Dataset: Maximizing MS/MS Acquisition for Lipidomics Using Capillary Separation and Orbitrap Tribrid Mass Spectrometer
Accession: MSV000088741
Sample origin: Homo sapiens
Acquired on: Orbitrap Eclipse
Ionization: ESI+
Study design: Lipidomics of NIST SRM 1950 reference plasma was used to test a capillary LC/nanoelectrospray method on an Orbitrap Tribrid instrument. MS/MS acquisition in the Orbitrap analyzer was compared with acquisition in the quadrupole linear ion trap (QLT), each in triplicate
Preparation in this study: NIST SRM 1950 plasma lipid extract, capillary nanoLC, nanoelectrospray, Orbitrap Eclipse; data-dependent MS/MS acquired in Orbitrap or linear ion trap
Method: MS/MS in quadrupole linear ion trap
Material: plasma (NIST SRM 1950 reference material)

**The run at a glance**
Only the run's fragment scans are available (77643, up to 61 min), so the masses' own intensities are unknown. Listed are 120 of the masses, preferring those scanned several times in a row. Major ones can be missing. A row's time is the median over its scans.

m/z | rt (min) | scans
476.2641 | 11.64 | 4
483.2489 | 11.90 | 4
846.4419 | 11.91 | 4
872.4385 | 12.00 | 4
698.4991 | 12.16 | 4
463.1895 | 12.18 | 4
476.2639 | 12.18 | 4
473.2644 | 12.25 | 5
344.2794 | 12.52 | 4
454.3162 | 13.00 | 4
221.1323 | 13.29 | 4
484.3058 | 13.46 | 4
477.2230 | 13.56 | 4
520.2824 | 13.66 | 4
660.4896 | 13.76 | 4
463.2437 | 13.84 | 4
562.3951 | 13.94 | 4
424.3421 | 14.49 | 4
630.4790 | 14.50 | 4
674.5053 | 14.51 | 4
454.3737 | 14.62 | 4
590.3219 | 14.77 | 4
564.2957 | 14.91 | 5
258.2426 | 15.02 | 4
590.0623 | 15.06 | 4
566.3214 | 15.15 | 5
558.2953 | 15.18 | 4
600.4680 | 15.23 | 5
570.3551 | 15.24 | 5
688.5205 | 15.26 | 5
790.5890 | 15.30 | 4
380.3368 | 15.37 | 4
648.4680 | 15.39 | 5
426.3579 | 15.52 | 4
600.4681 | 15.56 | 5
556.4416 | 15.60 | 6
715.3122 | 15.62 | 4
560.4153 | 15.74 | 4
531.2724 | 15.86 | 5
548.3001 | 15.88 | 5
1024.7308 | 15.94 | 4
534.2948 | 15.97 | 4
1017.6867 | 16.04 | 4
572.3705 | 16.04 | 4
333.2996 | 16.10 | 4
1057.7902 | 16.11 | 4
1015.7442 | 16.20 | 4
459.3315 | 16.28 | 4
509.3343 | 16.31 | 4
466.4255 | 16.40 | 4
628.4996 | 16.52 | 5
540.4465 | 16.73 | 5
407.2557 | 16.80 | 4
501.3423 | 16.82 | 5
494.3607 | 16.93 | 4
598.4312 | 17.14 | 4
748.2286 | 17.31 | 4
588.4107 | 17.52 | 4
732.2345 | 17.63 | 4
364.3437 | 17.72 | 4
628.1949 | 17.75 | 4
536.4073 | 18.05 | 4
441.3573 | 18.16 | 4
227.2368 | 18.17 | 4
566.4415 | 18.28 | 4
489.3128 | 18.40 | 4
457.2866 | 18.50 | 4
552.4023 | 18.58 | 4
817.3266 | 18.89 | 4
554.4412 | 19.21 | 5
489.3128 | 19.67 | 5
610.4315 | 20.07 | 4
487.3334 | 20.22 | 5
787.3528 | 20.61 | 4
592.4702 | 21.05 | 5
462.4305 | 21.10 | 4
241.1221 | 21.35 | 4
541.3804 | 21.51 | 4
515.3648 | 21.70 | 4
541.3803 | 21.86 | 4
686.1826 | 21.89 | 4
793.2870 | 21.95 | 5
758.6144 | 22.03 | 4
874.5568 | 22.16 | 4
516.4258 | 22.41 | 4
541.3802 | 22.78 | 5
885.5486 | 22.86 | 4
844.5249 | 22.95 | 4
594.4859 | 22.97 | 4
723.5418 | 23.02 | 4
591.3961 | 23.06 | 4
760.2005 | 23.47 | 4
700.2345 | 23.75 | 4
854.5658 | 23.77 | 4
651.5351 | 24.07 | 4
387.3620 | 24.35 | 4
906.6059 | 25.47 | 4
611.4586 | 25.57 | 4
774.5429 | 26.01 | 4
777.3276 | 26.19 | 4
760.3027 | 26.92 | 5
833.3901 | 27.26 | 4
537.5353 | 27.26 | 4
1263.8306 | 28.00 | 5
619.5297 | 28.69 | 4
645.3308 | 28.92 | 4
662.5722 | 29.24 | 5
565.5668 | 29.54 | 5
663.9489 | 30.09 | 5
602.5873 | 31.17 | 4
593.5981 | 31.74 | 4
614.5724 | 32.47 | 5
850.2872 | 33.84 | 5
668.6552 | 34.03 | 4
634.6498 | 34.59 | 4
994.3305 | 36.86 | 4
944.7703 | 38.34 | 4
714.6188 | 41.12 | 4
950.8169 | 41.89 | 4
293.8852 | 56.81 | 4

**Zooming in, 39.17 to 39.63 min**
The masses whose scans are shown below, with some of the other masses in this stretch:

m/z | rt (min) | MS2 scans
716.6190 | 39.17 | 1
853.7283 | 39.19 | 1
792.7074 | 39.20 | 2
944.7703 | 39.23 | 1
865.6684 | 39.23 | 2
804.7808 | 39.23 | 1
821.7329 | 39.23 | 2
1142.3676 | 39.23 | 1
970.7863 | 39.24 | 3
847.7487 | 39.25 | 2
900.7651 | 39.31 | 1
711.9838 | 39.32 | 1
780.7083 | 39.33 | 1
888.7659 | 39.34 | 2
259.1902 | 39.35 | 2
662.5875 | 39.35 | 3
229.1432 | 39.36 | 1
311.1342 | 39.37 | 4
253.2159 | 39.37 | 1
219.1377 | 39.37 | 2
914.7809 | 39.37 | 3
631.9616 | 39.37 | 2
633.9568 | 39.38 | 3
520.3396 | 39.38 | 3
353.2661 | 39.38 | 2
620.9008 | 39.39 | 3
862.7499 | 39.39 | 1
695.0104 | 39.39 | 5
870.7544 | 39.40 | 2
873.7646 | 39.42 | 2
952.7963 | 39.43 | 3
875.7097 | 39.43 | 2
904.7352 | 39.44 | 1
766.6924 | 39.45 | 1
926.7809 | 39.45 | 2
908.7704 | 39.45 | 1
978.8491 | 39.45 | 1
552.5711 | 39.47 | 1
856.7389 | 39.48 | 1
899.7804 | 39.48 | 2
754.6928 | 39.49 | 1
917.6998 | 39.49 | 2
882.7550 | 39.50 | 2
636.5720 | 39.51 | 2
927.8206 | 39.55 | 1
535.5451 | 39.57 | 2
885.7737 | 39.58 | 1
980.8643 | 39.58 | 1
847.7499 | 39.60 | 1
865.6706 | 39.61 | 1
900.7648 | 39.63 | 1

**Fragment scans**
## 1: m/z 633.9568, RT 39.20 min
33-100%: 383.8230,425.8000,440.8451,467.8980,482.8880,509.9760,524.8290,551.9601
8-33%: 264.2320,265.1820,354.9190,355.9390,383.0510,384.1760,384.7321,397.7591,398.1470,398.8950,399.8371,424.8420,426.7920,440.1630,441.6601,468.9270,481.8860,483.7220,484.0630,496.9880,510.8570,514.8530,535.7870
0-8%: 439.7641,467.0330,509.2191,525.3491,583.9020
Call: Reads as inorganic or metal-containing ion.

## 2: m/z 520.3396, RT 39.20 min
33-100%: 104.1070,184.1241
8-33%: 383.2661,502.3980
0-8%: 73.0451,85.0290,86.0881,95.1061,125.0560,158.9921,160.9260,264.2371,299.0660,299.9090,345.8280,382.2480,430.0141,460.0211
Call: Tentatively the lipid LPC 18:2 (C26H50NO7P, [M+H]+).

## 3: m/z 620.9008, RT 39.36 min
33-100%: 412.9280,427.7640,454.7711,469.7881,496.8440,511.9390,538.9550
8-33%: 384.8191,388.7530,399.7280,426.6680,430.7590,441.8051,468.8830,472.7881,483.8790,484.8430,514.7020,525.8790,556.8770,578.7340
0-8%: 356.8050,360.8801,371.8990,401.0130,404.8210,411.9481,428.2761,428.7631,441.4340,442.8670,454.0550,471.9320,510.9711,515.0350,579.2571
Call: Reads as inorganic or metal-containing ion.

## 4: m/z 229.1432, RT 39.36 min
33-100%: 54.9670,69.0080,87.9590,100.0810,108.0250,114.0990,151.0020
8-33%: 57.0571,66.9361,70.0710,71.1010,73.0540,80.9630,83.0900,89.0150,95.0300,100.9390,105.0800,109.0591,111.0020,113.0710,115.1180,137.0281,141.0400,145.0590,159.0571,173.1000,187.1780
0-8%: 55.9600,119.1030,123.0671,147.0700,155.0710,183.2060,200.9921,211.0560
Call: No confident formula. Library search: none.

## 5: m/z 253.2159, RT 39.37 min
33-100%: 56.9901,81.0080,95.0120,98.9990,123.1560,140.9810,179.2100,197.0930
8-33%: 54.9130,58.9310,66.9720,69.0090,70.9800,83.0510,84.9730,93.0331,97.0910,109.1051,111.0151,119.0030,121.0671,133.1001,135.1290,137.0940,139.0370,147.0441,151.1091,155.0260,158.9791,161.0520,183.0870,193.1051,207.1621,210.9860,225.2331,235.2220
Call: No confident formula. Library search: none.

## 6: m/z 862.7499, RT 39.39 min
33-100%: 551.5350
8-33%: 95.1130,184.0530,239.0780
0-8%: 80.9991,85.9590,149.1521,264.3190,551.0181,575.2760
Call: Ion formula probably C53H100NO7+. Another ion of the same compound would help confirm this.

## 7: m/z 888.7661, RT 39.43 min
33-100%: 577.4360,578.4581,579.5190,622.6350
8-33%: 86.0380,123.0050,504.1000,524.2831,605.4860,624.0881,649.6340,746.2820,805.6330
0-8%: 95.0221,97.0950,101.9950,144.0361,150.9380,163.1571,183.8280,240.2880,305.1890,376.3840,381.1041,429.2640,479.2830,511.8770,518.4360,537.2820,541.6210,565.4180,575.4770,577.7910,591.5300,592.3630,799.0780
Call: Ion formula probably C55H102NO7+. Another ion of the same compound would help confirm this.

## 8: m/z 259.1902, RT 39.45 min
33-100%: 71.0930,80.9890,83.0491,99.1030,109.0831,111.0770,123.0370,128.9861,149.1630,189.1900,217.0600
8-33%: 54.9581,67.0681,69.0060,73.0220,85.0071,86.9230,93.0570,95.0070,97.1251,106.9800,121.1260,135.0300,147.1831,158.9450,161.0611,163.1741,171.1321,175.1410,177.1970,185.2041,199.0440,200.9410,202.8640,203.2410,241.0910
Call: No confident formula. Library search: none.

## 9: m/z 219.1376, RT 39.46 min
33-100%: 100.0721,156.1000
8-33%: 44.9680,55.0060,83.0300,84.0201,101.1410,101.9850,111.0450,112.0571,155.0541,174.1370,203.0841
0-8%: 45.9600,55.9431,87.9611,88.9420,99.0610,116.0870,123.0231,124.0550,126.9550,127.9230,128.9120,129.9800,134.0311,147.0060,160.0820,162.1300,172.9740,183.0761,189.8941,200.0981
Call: Ion formula probably C14H19O2+. Another ion of the same compound would help confirm this. Much of the strong signal is not assigned to this ion.

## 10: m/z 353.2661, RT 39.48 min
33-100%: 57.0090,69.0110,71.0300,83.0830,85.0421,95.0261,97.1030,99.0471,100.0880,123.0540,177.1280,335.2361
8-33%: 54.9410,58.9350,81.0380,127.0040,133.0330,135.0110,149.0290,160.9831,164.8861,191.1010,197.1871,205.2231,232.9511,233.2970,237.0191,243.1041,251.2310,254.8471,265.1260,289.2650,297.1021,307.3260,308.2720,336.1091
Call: No confident formula. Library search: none.

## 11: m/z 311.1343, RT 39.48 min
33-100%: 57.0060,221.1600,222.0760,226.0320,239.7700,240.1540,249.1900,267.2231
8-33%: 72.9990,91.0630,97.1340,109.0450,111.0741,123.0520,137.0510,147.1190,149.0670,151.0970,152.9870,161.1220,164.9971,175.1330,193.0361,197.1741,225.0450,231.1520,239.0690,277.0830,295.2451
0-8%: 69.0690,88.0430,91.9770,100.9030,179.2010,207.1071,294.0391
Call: Reads as siloxane background ion. This scan alone may not settle the call.

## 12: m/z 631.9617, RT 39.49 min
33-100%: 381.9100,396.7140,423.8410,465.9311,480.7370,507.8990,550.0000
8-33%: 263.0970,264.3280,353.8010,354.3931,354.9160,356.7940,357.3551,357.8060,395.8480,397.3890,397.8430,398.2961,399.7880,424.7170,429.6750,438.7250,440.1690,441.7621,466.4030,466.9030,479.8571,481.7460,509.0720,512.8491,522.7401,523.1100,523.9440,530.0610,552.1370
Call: Reads as inorganic or metal-containing ion.

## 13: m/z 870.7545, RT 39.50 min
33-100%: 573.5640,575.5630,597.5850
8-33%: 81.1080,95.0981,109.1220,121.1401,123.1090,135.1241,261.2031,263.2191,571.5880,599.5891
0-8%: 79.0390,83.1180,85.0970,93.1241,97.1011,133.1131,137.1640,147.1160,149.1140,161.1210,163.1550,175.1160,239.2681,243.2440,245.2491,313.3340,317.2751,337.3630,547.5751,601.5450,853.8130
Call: Ion formula probably C55H100NO6+.

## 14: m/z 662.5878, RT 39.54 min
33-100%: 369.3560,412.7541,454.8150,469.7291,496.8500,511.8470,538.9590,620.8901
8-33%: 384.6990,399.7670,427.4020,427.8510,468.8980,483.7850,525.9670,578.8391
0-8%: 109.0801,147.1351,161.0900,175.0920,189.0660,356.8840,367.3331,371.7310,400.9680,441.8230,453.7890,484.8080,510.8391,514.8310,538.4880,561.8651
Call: Ion formula probably C45H76NO2+. Much of the strong signal is not assigned to this ion.

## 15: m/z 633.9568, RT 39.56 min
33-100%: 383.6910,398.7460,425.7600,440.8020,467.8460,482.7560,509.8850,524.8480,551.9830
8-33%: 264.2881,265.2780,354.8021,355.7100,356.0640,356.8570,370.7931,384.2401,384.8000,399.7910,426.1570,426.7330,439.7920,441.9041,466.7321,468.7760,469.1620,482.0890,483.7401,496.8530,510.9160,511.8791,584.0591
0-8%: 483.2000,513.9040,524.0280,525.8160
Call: Reads as inorganic or metal-containing ion.

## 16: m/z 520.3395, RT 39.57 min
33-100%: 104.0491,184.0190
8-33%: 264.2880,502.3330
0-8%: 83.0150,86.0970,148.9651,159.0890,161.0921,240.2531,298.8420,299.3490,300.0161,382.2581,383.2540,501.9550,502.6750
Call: Ion formula probably C26H51NO7P+.

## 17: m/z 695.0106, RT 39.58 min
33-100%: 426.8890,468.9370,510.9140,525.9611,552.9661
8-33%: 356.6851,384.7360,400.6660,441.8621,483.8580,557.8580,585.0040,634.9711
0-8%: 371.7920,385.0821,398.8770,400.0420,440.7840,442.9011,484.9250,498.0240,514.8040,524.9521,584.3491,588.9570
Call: Reads as inorganic or metal-containing ion.

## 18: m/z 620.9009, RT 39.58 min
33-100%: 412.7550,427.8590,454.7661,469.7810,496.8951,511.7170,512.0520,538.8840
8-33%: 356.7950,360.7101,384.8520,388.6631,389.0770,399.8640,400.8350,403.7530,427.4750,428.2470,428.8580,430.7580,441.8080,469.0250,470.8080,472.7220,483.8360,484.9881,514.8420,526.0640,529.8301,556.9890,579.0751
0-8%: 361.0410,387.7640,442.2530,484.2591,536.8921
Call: Reads as inorganic or metal-containing ion.

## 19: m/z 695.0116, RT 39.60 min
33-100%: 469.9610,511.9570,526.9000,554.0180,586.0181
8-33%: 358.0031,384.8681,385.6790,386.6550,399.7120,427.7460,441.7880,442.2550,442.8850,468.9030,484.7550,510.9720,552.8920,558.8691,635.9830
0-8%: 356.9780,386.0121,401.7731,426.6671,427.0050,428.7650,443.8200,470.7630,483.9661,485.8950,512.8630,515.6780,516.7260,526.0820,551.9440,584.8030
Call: Reads as inorganic or metal-containing ion.

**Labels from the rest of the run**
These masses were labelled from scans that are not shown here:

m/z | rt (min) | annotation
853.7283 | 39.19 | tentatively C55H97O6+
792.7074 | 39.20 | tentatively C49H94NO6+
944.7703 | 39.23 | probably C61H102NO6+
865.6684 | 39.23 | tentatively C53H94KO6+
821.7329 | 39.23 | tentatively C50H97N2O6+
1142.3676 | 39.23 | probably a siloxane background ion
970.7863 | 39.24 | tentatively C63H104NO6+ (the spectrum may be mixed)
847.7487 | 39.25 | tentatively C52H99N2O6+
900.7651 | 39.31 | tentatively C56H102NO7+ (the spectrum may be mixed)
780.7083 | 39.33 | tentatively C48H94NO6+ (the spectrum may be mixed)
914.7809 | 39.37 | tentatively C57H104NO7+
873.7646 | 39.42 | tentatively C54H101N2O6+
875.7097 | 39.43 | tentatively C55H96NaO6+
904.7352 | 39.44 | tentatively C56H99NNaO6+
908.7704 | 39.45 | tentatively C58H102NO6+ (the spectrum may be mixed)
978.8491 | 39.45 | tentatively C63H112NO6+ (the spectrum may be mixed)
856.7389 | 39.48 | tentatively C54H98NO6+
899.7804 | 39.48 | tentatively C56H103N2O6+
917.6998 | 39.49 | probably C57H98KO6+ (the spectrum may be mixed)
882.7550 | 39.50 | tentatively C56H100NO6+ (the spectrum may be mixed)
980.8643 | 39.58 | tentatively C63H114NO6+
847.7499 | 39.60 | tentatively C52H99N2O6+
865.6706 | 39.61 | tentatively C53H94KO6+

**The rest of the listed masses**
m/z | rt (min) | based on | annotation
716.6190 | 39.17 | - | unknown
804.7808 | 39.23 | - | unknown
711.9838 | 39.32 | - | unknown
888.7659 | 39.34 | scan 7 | tentatively C55H102NO7+
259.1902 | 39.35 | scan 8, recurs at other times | unknown (perhaps background, or a peak's tail)
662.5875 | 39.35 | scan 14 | tentatively C45H76NO2+ (the spectrum may be mixed)
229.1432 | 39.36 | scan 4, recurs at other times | unknown (perhaps background, or a peak's tail)
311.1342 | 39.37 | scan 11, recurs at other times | probably a siloxane background ion (perhaps background, or a peak's tail)
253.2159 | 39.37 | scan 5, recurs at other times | unknown (perhaps background, or a peak's tail)
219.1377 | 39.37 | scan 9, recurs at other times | tentatively C14H19O2+ (the spectrum may be mixed) (perhaps background, or a peak's tail)
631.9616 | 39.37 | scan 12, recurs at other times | probably an inorganic or metal-containing ion (perhaps background, or a peak's tail)
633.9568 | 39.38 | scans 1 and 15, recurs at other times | probably an inorganic or metal-containing ion (perhaps background, or a peak's tail)
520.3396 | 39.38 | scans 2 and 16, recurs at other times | tentatively LPC 18:2, C26H50NO7P [M+H]+ (perhaps background, or a peak's tail)
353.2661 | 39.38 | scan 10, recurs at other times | unknown (perhaps background, or a peak's tail)
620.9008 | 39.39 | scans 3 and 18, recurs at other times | probably an inorganic or metal-containing ion (perhaps background, or a peak's tail)
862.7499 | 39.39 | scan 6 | tentatively C53H100NO7+
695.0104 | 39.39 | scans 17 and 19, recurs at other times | probably an inorganic or metal-containing ion (perhaps background, or a peak's tail)
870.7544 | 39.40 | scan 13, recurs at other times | tentatively C55H100NO6+ (perhaps background, or a peak's tail)
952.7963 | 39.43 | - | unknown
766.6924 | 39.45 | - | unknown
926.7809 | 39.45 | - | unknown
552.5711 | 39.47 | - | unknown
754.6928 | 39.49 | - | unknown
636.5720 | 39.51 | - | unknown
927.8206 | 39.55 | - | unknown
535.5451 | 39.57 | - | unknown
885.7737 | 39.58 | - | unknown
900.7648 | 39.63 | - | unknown